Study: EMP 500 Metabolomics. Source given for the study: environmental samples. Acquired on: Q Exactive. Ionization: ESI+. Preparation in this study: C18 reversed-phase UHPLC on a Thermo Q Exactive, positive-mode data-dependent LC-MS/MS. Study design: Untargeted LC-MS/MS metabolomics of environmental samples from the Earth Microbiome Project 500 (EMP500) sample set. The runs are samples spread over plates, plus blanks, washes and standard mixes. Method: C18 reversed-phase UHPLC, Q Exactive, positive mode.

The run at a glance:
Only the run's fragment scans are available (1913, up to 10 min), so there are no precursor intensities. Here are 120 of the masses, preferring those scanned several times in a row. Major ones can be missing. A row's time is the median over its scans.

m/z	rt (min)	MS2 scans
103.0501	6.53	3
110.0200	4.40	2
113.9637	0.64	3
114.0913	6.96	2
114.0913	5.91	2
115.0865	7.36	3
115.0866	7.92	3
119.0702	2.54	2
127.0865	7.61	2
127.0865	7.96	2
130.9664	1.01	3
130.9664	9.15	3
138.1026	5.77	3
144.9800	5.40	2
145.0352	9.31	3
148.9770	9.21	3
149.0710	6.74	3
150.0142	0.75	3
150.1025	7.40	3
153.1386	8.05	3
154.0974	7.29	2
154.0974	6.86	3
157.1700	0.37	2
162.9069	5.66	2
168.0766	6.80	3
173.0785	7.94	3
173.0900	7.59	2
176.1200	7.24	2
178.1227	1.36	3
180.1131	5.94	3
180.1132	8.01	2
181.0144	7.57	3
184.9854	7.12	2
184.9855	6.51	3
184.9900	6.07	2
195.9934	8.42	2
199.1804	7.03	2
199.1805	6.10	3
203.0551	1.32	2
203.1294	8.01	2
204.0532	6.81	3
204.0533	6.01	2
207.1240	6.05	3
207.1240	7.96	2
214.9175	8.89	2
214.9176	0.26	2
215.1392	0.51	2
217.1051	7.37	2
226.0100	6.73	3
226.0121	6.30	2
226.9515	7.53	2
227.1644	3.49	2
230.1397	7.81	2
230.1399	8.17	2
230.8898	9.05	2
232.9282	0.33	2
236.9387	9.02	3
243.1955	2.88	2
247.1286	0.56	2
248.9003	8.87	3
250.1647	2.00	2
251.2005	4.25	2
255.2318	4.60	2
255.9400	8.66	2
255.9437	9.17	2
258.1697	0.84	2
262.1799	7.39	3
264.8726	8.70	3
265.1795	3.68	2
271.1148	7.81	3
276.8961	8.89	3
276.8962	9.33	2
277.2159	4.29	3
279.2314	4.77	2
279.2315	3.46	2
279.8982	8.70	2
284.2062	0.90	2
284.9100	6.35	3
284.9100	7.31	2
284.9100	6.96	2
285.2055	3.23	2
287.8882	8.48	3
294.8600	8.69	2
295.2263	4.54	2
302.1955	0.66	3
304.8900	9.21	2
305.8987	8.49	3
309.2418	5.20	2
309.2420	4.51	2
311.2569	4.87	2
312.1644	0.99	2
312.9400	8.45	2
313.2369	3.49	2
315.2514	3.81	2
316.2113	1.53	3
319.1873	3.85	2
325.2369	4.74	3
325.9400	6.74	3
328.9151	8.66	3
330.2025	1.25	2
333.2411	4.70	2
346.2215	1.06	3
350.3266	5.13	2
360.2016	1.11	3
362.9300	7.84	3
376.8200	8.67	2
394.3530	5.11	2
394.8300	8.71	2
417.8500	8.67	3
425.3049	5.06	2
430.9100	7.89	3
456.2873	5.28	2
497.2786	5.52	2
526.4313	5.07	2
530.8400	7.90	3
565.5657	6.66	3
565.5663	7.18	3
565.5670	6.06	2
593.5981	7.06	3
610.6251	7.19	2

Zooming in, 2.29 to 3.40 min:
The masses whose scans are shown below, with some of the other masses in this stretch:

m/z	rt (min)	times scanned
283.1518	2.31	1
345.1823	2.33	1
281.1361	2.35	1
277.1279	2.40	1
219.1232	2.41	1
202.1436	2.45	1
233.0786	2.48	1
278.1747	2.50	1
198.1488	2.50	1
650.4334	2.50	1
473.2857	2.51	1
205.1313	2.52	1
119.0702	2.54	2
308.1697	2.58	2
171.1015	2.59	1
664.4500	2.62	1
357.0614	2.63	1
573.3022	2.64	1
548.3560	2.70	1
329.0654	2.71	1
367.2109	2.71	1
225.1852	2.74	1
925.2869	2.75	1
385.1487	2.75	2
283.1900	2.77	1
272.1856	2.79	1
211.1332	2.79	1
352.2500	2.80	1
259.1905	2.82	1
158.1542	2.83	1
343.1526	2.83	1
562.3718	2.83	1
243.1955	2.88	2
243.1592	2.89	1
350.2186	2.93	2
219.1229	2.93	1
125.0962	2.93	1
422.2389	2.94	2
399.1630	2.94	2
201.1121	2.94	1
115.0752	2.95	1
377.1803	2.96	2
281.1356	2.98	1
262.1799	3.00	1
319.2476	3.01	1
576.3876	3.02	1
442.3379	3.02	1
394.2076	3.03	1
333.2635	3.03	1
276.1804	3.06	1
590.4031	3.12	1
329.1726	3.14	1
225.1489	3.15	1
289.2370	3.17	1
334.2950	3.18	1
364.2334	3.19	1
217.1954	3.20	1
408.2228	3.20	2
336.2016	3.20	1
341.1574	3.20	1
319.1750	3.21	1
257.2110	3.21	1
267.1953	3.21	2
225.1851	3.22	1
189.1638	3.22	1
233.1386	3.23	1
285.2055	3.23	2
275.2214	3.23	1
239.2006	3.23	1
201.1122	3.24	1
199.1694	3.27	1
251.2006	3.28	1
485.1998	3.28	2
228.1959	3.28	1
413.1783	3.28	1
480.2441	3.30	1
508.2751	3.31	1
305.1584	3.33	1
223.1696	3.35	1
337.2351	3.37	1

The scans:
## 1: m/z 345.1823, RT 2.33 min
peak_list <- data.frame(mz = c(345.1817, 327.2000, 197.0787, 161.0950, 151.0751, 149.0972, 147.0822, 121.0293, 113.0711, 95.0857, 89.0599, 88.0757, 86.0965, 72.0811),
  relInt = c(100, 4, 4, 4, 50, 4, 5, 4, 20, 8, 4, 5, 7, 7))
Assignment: Tentative composition C19H25N2O4+. This spectrum alone may not be enough to confirm it.
Annotated peaks: m/z 72.0811 C4H10N+; m/z 86.0965 C5H12N+; m/z 88.0757 C4H10NO+; m/z 95.0857 C7H11+; m/z 113.0711 C5H9N2O+; m/z 121.0293 C7H5O2+; m/z 149.0972 C10H13O+ (C9H12N2O3 lost); m/z 151.0751 C9H11O2+ (C10H14N2O2 lost); m/z 345.1817 precursor

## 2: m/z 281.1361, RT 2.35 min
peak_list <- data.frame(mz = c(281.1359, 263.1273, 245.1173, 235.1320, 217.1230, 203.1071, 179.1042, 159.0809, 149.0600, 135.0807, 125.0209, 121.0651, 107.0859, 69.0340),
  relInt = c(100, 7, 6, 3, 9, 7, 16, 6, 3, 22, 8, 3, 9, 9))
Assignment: Composition C13H22NaO5+; not identified further. This ion alone may not settle the call.
Annotated peaks: m/z 69.0340 C4H5O+; m/z 107.0859 C8H11+ (C5H11NaO5 lost); m/z 121.0651 C8H9O+; m/z 125.0209 C4H6NaO3+ (C9H16O2 lost); m/z 135.0807 C9H11O+; m/z 149.0600 C9H9O2+; m/z 159.0809 C11H11O+; m/z 179.1042 C9H16NaO2+ (C4H6O3 lost); m/z 203.1071 C13H15O2+; m/z 235.1320 C12H20NaO3+ (CH2O2 lost); m/z 281.1359 precursor

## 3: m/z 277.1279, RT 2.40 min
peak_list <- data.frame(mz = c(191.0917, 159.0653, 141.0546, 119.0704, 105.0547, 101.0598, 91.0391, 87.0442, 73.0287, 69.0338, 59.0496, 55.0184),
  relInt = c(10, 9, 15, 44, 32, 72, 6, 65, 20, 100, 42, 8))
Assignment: Ion C12H21O7+, likely [M+H]+ of C12H20O7; structure open.
Possible structures for C12H20O7 [M+H]+ (probability): 3R-[3R-(3R-Hydroxybutyryloxy)-butyryloxy)buteric acid, CC(O)CC(=O)OC(C)CC(=O)OC(C)CC(=O)O (12%); COC(=O)CC(C)OC(=O)CC(C)OC(=O)CCO (in silico) (3%); something else (85%)
Annotated peaks: m/z 55.0184 C3H3O+; m/z 59.0496 C3H7O+; m/z 69.0338 C4H5O+; m/z 73.0287 C3H5O2+; m/z 87.0442 C4H7O2+ (C8H14O5 lost); m/z 91.0391 C3H7O3+ (C9H14O4 lost); m/z 101.0598 C5H9O2+ (C7H12O5 lost); m/z 105.0547 C4H9O3+ (C8H12O4 lost); m/z 119.0704 C5H11O3+ (C7H10O4 lost); m/z 141.0546 C7H9O3+ (C5H12O4 lost); m/z 159.0653 C7H11O4+ (C5H10O3 lost); m/z 191.0917 C8H15O5+ (C4H6O2 lost)

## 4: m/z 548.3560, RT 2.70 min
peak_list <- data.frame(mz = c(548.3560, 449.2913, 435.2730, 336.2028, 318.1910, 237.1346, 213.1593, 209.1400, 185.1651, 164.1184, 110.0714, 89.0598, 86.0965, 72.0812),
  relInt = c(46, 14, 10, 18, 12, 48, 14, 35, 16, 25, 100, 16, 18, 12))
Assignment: By mass alone: 89.0598 C4H9O2+, 86.0965 C5H12N+, 72.0812 C4H10N+. Possible markers: 89.0598 (polyethylene glycol unit), 86.0965 (leucine or isoleucine immonium).

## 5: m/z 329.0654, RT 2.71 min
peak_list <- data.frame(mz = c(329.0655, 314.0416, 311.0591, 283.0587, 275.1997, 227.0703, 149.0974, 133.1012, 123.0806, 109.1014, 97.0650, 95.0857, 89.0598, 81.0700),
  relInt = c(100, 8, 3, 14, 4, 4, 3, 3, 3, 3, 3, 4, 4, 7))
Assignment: By mass alone: 109.1014 C8H13+, 97.0650 C6H9O+, 95.0857 C7H11+, 89.0598 C4H9O2+, 81.0700 C6H9+. Possible markers: 89.0598 (polyethylene glycol unit).

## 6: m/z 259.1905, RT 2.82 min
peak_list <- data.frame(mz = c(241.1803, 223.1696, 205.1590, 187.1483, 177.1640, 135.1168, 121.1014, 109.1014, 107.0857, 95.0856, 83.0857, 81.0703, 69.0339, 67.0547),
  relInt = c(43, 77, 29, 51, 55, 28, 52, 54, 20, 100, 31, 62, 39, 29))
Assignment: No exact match. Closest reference: 8-hydroxy-8-(3-octyloxiran-2-yl)octanoic acid, CCCCCCCCC1OC1C(O)CCCCCCC(=O)O ([M+H]+ 315.2530), shifted by -56.0626 (-C4H8). (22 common, 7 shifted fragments) Formula C14H26O4, [M+H]+. Treat the relationship as a lead only.
Annotated peaks: m/z 67.0547 C5H7+ (C9H20O4 lost); m/z 81.0703 C6H9+ (C8H18O4 lost); m/z 83.0857 C6H11+ (C8H16O4 lost); m/z 95.0856 C7H11+ (C7H16O4 lost); m/z 107.0857 C8H11+; m/z 109.1014 C8H13+ (C6H14O4 lost); m/z 121.1014 C9H13+; m/z 135.1168 C10H15+; m/z 177.1640 C13H21+; m/z 187.1483 C14H19+; m/z 205.1590 C14H21O+ (3 H2O lost); m/z 223.1696 C14H23O2+ (2 H2O lost)

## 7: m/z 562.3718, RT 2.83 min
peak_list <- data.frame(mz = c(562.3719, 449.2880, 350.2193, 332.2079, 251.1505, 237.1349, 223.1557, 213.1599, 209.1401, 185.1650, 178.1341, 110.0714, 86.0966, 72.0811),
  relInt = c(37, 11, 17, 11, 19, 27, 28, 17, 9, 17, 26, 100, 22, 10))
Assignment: Ion C28H48N7O5+, likely [M+H]+ of C28H47N7O5; structure open. Class: Carboxylic acids and derivatives.
Annotated peaks: m/z 72.0811 C4H10N+; m/z 86.0966 C5H12N+; m/z 110.0714 C5H8N3+; m/z 178.1341 C10H16N3+; m/z 185.1650 C10H21N2O+; m/z 209.1401 C10H17N4O+; m/z 213.1599 C11H21N2O2+; m/z 223.1557 C11H19N4O+; m/z 237.1349 C11H17N4O2+; m/z 251.1505 C12H19N4O2+; m/z 332.2079 C17H26N5O2+; m/z 350.2193 C17H28N5O3+; m/z 449.2880 C22H37N6O4+ (C6H11NO lost); m/z 562.3719 precursor

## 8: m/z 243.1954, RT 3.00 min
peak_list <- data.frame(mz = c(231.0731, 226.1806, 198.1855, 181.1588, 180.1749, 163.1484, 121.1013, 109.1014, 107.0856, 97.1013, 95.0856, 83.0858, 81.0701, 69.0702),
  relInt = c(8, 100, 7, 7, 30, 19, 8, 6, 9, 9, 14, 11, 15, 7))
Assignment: Ion C14H27O3+, likely [M+H]+ of C14H26O3; structure open. Much of the strong signal is not assigned to this ion.

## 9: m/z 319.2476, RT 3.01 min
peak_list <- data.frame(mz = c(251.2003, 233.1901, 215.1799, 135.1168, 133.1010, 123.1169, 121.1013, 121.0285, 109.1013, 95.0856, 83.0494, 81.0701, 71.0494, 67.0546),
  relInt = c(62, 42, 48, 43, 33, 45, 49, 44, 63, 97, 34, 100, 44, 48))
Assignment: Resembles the [M+H]+ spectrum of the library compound (O=C(O)CCCCCCCCCCC(=O)CCCCC(=O)O, m/z 315.2166); the precursor differs by +H4. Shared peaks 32, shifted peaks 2. Likely C17H34O5, observed as [M+H]+. The formula is firmer than the structure.
Annotated peaks: m/z 67.0546 C5H7+; m/z 81.0701 C6H9+; m/z 95.0856 C7H11+; m/z 109.1013 C8H13+; m/z 121.1013 C9H13+; m/z 123.1169 C9H15+; m/z 133.1010 C10H13+; m/z 135.1168 C10H15+; m/z 215.1799 C16H23+; m/z 233.1901 C16H25O+; m/z 251.2003 C16H27O2+

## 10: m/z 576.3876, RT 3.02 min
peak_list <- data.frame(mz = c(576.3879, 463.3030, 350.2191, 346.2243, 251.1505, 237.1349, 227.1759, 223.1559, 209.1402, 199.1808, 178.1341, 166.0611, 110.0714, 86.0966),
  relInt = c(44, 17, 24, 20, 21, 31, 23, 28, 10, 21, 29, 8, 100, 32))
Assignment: By mass alone: 86.0966 C5H12N+. Possible markers: 86.0966 (leucine or isoleucine immonium).

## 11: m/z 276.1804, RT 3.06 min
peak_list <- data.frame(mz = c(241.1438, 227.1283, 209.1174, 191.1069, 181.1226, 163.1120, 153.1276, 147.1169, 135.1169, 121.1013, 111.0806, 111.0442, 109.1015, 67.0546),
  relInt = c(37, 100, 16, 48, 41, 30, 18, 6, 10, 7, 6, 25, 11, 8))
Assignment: Level 3: related to the [M+NH4]+ ion of 4-Oxododecanedioic acid, O=C(O)CCCCCCCC(=O)CCC(=O)O, with +CH2 (+14.0157 Da). (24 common, 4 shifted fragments) Likely C13H22O5, observed as [M+NH4]+. Probably one more CH2 (methylated form or homolog); the site is not known. Treat the relationship as a lead only.
Annotated peaks: m/z 109.1015 C8H13+ (C5H13NO5 lost); m/z 111.0442 C6H7O2+; m/z 111.0806 C7H11O+ (C6H15NO4 lost); m/z 121.1013 C9H13+; m/z 135.1169 C10H15+; m/z 147.1169 C11H15+; m/z 153.1276 C10H17O+ (C3H9NO4 lost); m/z 163.1120 C11H15O+; m/z 181.1226 C11H17O2+; m/z 191.1069 C12H15O2+; m/z 209.1174 C12H17O3+; m/z 227.1283 C12H19O4+; m/z 241.1438 C13H21O4+ (H2O + NH3 lost)

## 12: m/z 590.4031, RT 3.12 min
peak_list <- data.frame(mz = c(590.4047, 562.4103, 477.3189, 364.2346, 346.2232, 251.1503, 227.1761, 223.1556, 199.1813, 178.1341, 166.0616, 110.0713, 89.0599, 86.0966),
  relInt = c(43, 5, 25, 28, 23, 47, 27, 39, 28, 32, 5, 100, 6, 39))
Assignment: Ion C30H52N7O5+, likely [M+H]+ of C30H51N7O5; structure open.
Annotated peaks: m/z 86.0966 C5H12N+; m/z 110.0713 C5H8N3+; m/z 166.0616 C7H8N3O2+; m/z 178.1341 C10H16N3+; m/z 199.1813 C11H23N2O+; m/z 223.1556 C11H19N4O+; m/z 227.1761 C12H23N2O2+; m/z 251.1503 C12H19N4O2+; m/z 346.2232 C18H28N5O2+; m/z 364.2346 C18H30N5O3+; m/z 477.3189 C24H41N6O4+ (C6H11NO lost); m/z 562.4103 C29H52N7O4+ (CO lost); m/z 590.4047 precursor

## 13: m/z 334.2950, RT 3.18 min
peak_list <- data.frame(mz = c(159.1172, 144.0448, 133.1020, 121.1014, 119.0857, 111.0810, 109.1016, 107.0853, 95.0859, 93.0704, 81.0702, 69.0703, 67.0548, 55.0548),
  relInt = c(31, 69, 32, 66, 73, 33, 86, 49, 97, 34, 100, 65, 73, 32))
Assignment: Composition C18H40NO4+; not identified further. This ion alone may not settle the call.
Annotated peaks: m/z 55.0548 C4H7+; m/z 67.0548 C5H7+; m/z 69.0703 C5H9+; m/z 81.0702 C6H9+; m/z 93.0704 C7H9+; m/z 95.0859 C7H11+; m/z 107.0853 C8H11+; m/z 109.1016 C8H13+; m/z 111.0810 C7H11O+; m/z 119.0857 C9H11+; m/z 121.1014 C9H13+; m/z 133.1020 C10H13+; m/z 159.1172 C12H15+

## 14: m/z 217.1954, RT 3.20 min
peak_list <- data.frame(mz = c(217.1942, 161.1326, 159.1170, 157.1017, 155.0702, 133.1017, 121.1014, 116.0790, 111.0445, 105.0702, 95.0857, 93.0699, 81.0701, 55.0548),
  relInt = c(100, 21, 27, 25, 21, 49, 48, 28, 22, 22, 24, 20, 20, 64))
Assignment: Tentative composition C16H25+.
Annotated peaks: m/z 55.0548 C4H7+ (C12H18 lost); m/z 81.0701 C6H9+ (C10H16 lost); m/z 93.0699 C7H9+ (C9H16 lost); m/z 95.0857 C7H11+ (C9H14 lost); m/z 105.0702 C8H9+ (C8H16 lost); m/z 121.1014 C9H13+ (C7H12 lost); m/z 133.1017 C10H13+ (C6H12 lost); m/z 159.1170 C12H15+ (C4H10 lost); m/z 161.1326 C12H17+ (C4H8 lost); m/z 217.1942 precursor

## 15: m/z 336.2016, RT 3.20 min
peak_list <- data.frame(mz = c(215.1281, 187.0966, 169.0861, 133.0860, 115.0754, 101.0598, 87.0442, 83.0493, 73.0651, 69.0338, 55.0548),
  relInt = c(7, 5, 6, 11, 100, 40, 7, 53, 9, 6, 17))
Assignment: Ion C15H30NO7+, likely [M+NH4]+ of C15H26O7; structure open.
Annotated peaks: m/z 55.0548 C4H7+; m/z 69.0338 C4H5O+; m/z 73.0651 C4H9O+; m/z 83.0493 C5H7O+; m/z 87.0442 C4H7O2+; m/z 101.0598 C5H9O2+; m/z 115.0754 C6H11O2+; m/z 133.0860 C6H13O3+; m/z 169.0861 C9H13O3+; m/z 187.0966 C9H15O4+ (C6H15NO3 lost); m/z 215.1281 C11H19O4+ (C4H11NO3 lost)

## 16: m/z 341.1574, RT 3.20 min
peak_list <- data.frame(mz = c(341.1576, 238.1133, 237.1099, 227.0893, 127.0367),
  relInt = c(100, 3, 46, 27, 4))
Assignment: Comes out with scan 15, and together they fit one molecule, C15H26O7, as [M+NH4]+ there and [M+Na]+ here. That would make the ion C15H26NaO7+.
Annotated peaks: m/z 127.0367 C4H8NaO3+; m/z 227.0893 C9H16NaO5+ (C6H10O2 lost); m/z 237.1099 C11H18NaO4+ (C4H8O3 lost); m/z 341.1576 precursor

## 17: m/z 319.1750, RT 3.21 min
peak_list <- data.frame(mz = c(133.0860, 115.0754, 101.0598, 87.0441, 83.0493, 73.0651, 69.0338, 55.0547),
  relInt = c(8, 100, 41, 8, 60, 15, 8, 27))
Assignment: Appears at about the same time as scan 15, and together they fit one molecule, C15H26O7, as [M+NH4]+ there and [M+H]+ here. So this ion is probably C15H27O7+.
Annotated peaks: m/z 55.0547 C4H7+; m/z 69.0338 C4H5O+; m/z 73.0651 C4H9O+; m/z 83.0493 C5H7O+; m/z 87.0441 C4H7O2+; m/z 101.0598 C5H9O2+; m/z 115.0754 C6H11O2+; m/z 133.0860 C6H13O3+ (C9H14O4 lost)

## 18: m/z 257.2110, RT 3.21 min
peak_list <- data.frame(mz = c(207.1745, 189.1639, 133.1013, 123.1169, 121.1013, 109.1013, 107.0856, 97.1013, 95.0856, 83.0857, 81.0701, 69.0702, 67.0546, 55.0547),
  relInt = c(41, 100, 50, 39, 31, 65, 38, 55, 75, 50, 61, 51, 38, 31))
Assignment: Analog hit: FA 16:1 | [M+H]+ | delta +1.9793 | +O -CH2. (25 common, 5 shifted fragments) Likely C15H28O3, observed as [M+H]+. Treat the relationship as a lead only.
Annotated peaks: m/z 55.0547 C4H7+; m/z 67.0546 C5H7+ (C10H22O3 lost); m/z 69.0702 C5H9+ (C10H20O3 lost); m/z 81.0701 C6H9+ (C9H20O3 lost); m/z 83.0857 C6H11+ (C9H18O3 lost); m/z 95.0856 C7H11+ (C8H18O3 lost); m/z 97.1013 C7H13+ (C8H16O3 lost); m/z 107.0856 C8H11+; m/z 109.1013 C8H13+ (C7H16O3 lost); m/z 121.1013 C9H13+; m/z 123.1169 C9H15+ (C6H14O3 lost)

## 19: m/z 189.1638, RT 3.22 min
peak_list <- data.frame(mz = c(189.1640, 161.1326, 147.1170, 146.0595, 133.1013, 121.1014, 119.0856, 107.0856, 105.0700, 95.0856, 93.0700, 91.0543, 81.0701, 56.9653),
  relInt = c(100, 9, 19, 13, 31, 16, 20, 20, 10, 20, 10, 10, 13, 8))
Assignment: Composition C14H21+; not identified further.
Annotated peaks: m/z 81.0701 C6H9+ (C8H12 lost); m/z 91.0543 C7H7+ (C7H14 lost); m/z 93.0700 C7H9+ (C7H12 lost); m/z 95.0856 C7H11+ (C7H10 lost); m/z 105.0700 C8H9+ (C6H12 lost); m/z 107.0856 C8H11+ (C6H10 lost); m/z 119.0856 C9H11+ (C5H10 lost); m/z 121.1014 C9H13+ (C5H8 lost); m/z 133.1013 C10H13+ (C4H8 lost); m/z 147.1170 C11H15+ (C3H6 lost); m/z 161.1326 C12H17+ (C2H4 lost); m/z 189.1640 precursor

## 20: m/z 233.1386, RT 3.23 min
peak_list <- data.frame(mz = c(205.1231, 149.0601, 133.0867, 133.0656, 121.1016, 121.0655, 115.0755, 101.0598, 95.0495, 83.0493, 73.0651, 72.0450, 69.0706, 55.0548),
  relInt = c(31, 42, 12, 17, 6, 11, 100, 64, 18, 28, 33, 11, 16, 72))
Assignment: Ion C11H21O5+, likely [M+H]+ of C11H20O5; structure open.
Possible structures for C11H20O5 [M+H]+ (probability): 5-(6-hydroxyhexanoyloxy)pentanoic acid, O=C(O)CCCCOC(=O)CCCCCO (7%); O=C(O)CCCCCOC(=O)CCCCO (in silico) (5%); something else (88%)
Annotated peaks: m/z 55.0548 C4H7+ (C7H14O5 lost); m/z 69.0706 C5H9+ (C6H12O5 lost); m/z 73.0651 C4H9O+ (C7H12O4 lost); m/z 83.0493 C5H7O+ (C6H14O4 lost); m/z 95.0495 C6H7O+; m/z 101.0598 C5H9O2+ (C6H12O3 lost); m/z 115.0755 C6H11O2+ (C5H10O3 lost); m/z 121.0655 C8H9O+; m/z 121.1016 C9H13+; m/z 133.0656 C9H9O+; m/z 133.0867 C6H13O3+ (C5H8O2 lost); m/z 149.0601 C9H9O2+

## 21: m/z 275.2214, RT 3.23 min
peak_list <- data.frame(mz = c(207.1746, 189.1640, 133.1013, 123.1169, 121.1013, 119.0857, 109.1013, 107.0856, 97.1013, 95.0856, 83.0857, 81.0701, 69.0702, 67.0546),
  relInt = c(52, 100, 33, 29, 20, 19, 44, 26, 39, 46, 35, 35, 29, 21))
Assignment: Tentative composition C15H31O4+.
Annotated peaks: m/z 67.0546 C5H7+; m/z 69.0702 C5H9+; m/z 81.0701 C6H9+; m/z 83.0857 C6H11+ (C9H20O4 lost); m/z 95.0856 C7H11+; m/z 97.1013 C7H13+ (C8H18O4 lost); m/z 107.0856 C8H11+; m/z 109.1013 C8H13+; m/z 119.0857 C9H11+; m/z 121.1013 C9H13+; m/z 123.1169 C9H15+; m/z 133.1013 C10H13+; m/z 189.1640 C14H21+; m/z 207.1746 C14H23O+

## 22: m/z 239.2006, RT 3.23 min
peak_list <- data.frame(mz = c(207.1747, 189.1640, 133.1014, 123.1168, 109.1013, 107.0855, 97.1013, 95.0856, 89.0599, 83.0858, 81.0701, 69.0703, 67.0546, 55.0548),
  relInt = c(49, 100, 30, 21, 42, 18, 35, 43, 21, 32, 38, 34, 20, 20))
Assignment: Appears at about the same time as scan 18, and the two masses fit one molecule, C15H28O3, as [M+H]+ there and [M+H-H2O]+ here. So this ion is probably C15H27O2+.
Annotated peaks: m/z 55.0548 C4H7+ (C11H20O2 lost); m/z 67.0546 C5H7+ (C10H20O2 lost); m/z 69.0703 C5H9+ (C10H18O2 lost); m/z 81.0701 C6H9+ (C9H18O2 lost); m/z 83.0858 C6H11+ (C9H16O2 lost); m/z 95.0856 C7H11+ (C8H16O2 lost); m/z 97.1013 C7H13+ (C8H14O2 lost); m/z 107.0855 C8H11+ (C7H16O2 lost); m/z 109.1013 C8H13+ (C7H14O2 lost); m/z 123.1168 C9H15+ (C6H12O2 lost); m/z 189.1640 C14H21+; m/z 207.1747 C14H23O+ (CH4O lost)

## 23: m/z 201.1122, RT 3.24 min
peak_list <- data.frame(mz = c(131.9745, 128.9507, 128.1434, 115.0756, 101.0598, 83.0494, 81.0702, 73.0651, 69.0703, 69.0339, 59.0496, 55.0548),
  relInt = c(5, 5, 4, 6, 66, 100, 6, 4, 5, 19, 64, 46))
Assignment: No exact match. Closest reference: Ethylene glycol diglycidyl ether, C(COCC1CO1)OCC1CO1 ([M+H]+ 175.0965), shifted by +26.0157 (+C2H2). 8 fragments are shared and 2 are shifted. Likely C10H16O4, observed as [M+H]+. The link is tentative.
Annotated peaks: m/z 55.0548 C4H7+ (C6H10O4 lost); m/z 59.0496 C3H7O+ (C7H10O3 lost); m/z 73.0651 C4H9O+ (C6H8O3 lost); m/z 81.0702 C6H9+ (C4H8O4 lost); m/z 83.0494 C5H7O+ (C5H10O3 lost); m/z 101.0598 C5H9O2+ (C5H8O2 lost); m/z 115.0756 C6H11O2+ (C4H6O2 lost)

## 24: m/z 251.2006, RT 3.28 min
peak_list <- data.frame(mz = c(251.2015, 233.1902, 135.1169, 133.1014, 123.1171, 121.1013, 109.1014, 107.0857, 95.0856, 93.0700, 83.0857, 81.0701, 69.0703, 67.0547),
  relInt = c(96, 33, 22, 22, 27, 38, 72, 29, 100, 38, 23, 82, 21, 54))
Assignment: Composition C16H27O2+; not identified further. Class: Fatty Acyls.
Annotated peaks: m/z 67.0547 C5H7+ (C11H20O2 lost); m/z 69.0703 C5H9+ (C11H18O2 lost); m/z 81.0701 C6H9+ (C10H18O2 lost); m/z 83.0857 C6H11+ (C10H16O2 lost); m/z 93.0700 C7H9+ (C9H18O2 lost); m/z 95.0856 C7H11+ (C9H16O2 lost); m/z 107.0857 C8H11+ (C8H16O2 lost); m/z 109.1014 C8H13+ (C8H14O2 lost); m/z 121.1013 C9H13+ (C7H14O2 lost); m/z 123.1171 C9H15+ (C7H12O2 lost); m/z 133.1014 C10H13+ (C6H14O2 lost); m/z 135.1169 C10H15+ (C6H12O2 lost); m/z 233.1902 C16H25O+ (H2O lost); m/z 251.2015 precursor

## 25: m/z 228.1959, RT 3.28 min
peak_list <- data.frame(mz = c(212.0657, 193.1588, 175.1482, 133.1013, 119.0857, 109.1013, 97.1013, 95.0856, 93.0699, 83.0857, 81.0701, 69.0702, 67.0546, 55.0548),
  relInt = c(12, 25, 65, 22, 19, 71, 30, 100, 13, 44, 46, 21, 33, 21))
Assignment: Composition C13H26NO2+; not identified further.
Annotated peaks: m/z 55.0548 C4H7+ (C9H19NO2 lost); m/z 67.0546 C5H7+ (C8H19NO2 lost); m/z 69.0702 C5H9+ (C8H17NO2 lost); m/z 81.0701 C6H9+ (C7H17NO2 lost); m/z 83.0857 C6H11+ (C7H15NO2 lost); m/z 93.0699 C7H9+; m/z 95.0856 C7H11+ (C6H15NO2 lost); m/z 97.1013 C7H13+ (C6H13NO2 lost); m/z 109.1013 C8H13+ (C5H13NO2 lost); m/z 119.0857 C9H11+; m/z 133.1013 C10H13+; m/z 175.1482 C13H19+ (2 H2O + NH3 lost); m/z 193.1588 C13H21O+ (H2O + NH3 lost)

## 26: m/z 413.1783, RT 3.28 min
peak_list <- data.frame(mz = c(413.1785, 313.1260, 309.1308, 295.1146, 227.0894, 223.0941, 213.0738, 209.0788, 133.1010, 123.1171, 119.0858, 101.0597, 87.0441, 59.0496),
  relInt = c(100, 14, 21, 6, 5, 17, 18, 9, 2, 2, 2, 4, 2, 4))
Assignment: Ion C18H30NaO9+, likely [M+Na]+ of C18H30O9; structure open.
Possible structures for C18H30O9 [M+Na]+ (probability): CCOC(=O)CC(C)OC(=O)CC(C)OC(=O)CC(C)OC(=O)CC(C)O (in silico) (19%); something else (81%)
Annotated peaks: m/z 59.0496 C3H7O+; m/z 87.0441 C4H7O2+; m/z 101.0597 C5H9O2+; m/z 119.0858 C9H11+; m/z 123.1171 C9H15+; m/z 133.1010 C10H13+; m/z 209.0788 C9H14NaO4+; m/z 213.0738 C8H14NaO5+; m/z 223.0941 C10H16NaO4+ (C8H14O5 lost); m/z 227.0894 C9H16NaO5+ (C9H14O4 lost); m/z 295.1146 C13H20NaO6+ (C5H10O3 lost); m/z 309.1308 C14H22NaO6+ (C4H8O3 lost); m/z 313.1260 C13H22NaO7+ (C5H8O2 lost); m/z 413.1785 precursor

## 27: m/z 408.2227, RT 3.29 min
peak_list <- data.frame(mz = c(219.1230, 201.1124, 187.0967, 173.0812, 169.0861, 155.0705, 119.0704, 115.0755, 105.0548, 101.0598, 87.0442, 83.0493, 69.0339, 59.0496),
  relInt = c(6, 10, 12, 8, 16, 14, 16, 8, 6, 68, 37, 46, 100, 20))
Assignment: Ion C18H34NO9+, likely [M+NH4]+ of C18H30O9; structure open.
Annotated peaks: m/z 59.0496 C3H7O+; m/z 69.0339 C4H5O+; m/z 83.0493 C5H7O+; m/z 87.0442 C4H7O2+; m/z 101.0598 C5H9O2+; m/z 105.0548 C4H9O3+; m/z 115.0755 C6H11O2+; m/z 119.0704 C5H11O3+; m/z 155.0705 C8H11O3+; m/z 169.0861 C9H13O3+; m/z 173.0812 C8H13O4+; m/z 187.0967 C9H15O4+; m/z 201.1124 C10H17O4+; m/z 219.1230 C10H19O5+ (C8H15NO4 lost)

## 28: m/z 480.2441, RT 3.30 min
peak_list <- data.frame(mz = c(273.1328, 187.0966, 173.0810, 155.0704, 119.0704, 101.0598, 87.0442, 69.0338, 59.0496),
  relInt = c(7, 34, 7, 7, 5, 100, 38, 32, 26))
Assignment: Ion C21H38NO11+, likely [M+NH4]+ of C21H34O11; structure open. Class: Carboxylic acids and derivatives.
Possible structures for C21H34O11 [M+NH4]+ (probability): COC(=O)CC(C)OC(=O)CC(C)OC(=O)CC(C)OC(=O)CC(C)OC(=O)CC(C)O (in silico) (12%); COC(C)CC(=O)OC(C)CC(=O)OC(C)CC(=O)OC(C)CC(=O)OC(C)CC(=O)O (in silico) (5%); something else (83%)
Annotated peaks: m/z 59.0496 C3H7O+; m/z 69.0338 C4H5O+; m/z 87.0442 C4H7O2+; m/z 101.0598 C5H9O2+; m/z 119.0704 C5H11O3+; m/z 155.0704 C8H11O3+; m/z 173.0810 C8H13O4+; m/z 187.0966 C9H15O4+; m/z 273.1328 C13H21O6+

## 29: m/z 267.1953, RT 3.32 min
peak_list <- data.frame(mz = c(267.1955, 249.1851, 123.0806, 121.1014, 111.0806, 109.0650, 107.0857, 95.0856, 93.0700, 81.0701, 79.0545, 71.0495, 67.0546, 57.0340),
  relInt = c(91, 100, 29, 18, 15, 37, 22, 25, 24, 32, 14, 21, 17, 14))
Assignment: Composition C16H27O3+; not identified further.
Annotated peaks: m/z 57.0340 C3H5O+; m/z 67.0546 C5H7+; m/z 71.0495 C4H7O+ (C12H20O2 lost); m/z 79.0545 C6H7+ (C10H20O3 lost); m/z 81.0701 C6H9+ (C10H18O3 lost); m/z 93.0700 C7H9+ (C9H18O3 lost); m/z 95.0856 C7H11+ (C9H16O3 lost); m/z 107.0857 C8H11+ (C8H16O3 lost); m/z 109.0650 C7H9O+ (C9H18O2 lost); m/z 111.0806 C7H11O+ (C9H16O2 lost); m/z 121.1014 C9H13+ (C7H14O3 lost); m/z 123.0806 C8H11O+ (C8H16O2 lost); m/z 249.1851 C16H25O2+ (H2O lost); m/z 267.1955 precursor

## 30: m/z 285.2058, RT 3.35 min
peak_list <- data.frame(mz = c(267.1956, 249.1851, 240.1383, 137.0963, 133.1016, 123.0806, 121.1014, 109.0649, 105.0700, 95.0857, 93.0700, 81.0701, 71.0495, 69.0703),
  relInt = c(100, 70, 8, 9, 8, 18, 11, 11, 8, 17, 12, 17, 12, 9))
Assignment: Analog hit: FA 18:2;O3 | [M+H-H2O]+ | delta -26.0157 | -C2H2. (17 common, 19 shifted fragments) That gives C16H29O4+. Treat the relationship as a lead only.
Annotated peaks: m/z 69.0703 C5H9+; m/z 71.0495 C4H7O+; m/z 81.0701 C6H9+; m/z 93.0700 C7H9+ (C9H20O4 lost); m/z 95.0857 C7H11+ (C9H18O4 lost); m/z 105.0700 C8H9+; m/z 109.0649 C7H9O+ (C9H20O3 lost); m/z 121.1014 C9H13+ (C7H16O4 lost); m/z 123.0806 C8H11O+ (C8H18O3 lost); m/z 133.1016 C10H13+; m/z 137.0963 C9H13O+ (C7H16O3 lost); m/z 249.1851 C16H25O2+ (2 H2O lost); m/z 267.1956 C16H27O3+ (H2O lost)

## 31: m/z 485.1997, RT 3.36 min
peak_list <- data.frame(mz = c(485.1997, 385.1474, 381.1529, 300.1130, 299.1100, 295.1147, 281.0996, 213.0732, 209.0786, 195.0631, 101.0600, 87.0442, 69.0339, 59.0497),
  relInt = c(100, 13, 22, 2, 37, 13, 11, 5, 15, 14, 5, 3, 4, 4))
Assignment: Comes out with scan 28, and the two masses fit one molecule, C21H34O11, as [M+NH4]+ there and [M+Na]+ here. So this ion is probably C21H34NaO11+.
Possible structures for C21H34O11 [M+Na]+ (probability): COC(=O)CC(C)OC(=O)CC(C)OC(=O)CC(C)OC(=O)CC(C)OC(=O)CC(C)O (in silico) (23%); something else (77%)
Annotated peaks: m/z 59.0497 C3H7O+; m/z 69.0339 C4H5O+; m/z 87.0442 C4H7O2+; m/z 101.0600 C5H9O2+; m/z 195.0631 C8H12NaO4+; m/z 209.0786 C9H14NaO4+; m/z 213.0732 C8H14NaO5+; m/z 281.0996 C12H18NaO6+; m/z 295.1147 C13H20NaO6+ (C8H14O5 lost); m/z 299.1100 C12H20NaO7+ (C9H14O4 lost); m/z 385.1474 C16H26NaO9+ (C5H8O2 lost); m/z 485.1997 precursor

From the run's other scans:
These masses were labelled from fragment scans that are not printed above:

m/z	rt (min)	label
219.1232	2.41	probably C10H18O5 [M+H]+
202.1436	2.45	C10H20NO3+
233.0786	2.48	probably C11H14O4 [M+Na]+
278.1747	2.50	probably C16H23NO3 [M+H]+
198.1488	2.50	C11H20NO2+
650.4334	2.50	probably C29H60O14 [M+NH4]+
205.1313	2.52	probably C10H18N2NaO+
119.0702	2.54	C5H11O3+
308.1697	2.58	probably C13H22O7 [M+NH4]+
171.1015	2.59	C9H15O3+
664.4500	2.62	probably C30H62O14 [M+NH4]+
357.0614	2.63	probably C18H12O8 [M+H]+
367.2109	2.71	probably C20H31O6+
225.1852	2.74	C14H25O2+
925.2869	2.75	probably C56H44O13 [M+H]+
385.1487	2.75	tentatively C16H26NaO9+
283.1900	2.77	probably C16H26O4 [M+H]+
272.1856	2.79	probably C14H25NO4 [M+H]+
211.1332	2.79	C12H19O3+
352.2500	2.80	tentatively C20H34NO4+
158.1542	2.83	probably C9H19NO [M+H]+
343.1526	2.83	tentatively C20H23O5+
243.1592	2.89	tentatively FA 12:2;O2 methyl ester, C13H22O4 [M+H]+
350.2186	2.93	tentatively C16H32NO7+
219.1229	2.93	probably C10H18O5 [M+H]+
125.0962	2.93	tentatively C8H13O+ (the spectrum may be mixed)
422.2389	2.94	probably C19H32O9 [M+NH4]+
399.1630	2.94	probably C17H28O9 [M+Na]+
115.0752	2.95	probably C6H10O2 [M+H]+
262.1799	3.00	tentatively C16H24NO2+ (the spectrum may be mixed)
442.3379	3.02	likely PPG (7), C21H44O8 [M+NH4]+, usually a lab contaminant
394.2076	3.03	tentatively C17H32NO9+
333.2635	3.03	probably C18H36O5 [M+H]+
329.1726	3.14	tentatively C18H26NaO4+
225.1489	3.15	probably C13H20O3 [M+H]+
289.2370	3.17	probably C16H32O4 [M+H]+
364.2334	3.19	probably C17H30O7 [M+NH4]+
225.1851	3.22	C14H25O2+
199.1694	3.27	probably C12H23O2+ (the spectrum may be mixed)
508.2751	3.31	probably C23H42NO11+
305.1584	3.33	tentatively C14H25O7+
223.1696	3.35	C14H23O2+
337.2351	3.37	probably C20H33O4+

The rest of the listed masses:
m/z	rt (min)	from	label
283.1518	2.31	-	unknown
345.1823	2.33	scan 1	tentatively C19H25N2O4+
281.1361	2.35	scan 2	probably C13H22NaO5+
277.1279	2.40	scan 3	probably C12H20O7 [M+H]+
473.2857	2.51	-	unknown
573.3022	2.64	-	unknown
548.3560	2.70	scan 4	unknown
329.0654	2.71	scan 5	unknown
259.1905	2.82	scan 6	probably C14H26O4 [M+H]+
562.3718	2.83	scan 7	probably C28H47N7O5 [M+H]+
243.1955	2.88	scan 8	probably C14H26O3 [M+H]+ (the spectrum may be mixed)
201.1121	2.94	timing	probably [M+H-H2O]+ of the molecule that gives 219.1229 (C10H18O5)
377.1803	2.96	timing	probably [M+H]+ of the molecule that gives 399.1630 (C17H28O9)
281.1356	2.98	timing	probably [M+Na]+ of the molecule that gives 276.1804 (C13H22O5)
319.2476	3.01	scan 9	probably C17H34O5 [M+H]+
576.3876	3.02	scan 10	unknown
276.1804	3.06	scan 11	probably C13H22O5 [M+NH4]+
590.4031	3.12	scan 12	probably C30H51N7O5 [M+H]+
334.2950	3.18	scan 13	probably C18H40NO4+
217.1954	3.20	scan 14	tentatively C16H25+
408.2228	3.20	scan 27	probably C18H30O9 [M+NH4]+
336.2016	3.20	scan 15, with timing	probably [M+NH4]+ of the molecule that gives 319.1750 (C15H26O7)
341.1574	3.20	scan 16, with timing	probably [M+Na]+ of the molecule that gives 319.1750 (C15H26O7)
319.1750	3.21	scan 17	probably C15H26O7 [M+H]+
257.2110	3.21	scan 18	probably C15H28O3 [M+H]+
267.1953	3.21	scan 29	C16H27O3+
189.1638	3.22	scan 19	C14H21+
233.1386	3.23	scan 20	probably C11H20O5 [M+H]+
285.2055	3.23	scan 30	C16H29O4+
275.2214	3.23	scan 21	tentatively C15H31O4+
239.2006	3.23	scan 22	C15H27O2+
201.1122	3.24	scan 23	probably C10H16O4 [M+H]+
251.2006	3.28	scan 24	C16H27O2+
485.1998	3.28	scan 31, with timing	probably [M+Na]+ of the molecule that gives 480.2441 (C21H34O11)
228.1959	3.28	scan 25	C13H26NO2+
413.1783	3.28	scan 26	probably C18H30O9 [M+Na]+
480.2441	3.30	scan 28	probably C21H34O11 [M+NH4]+

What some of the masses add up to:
- At 2.93 min, 2 masses probably come from one molecule, C10H18O5: 219.1229 [M+H]+ and 201.1121 [M+H-H2O]+.
- At 2.94 min, 2 masses probably come from one molecule, C17H28O9: 399.1630 [M+Na]+ and 377.1803 [M+H]+.
- At 3.06 min, 2 masses probably come from one molecule, C13H22O5: 276.1804 [M+NH4]+ and 281.1356 [M+Na]+.
- At 3.21 min, 3 masses probably come from one molecule, C15H26O7: 319.1750 [M+H]+, 341.1574 [M+Na]+ and 336.2016 [M+NH4]+.
- At 3.30 min, 2 masses probably come from one molecule, C21H34O11: 480.2441 [M+NH4]+ and 485.1998 [M+Na]+.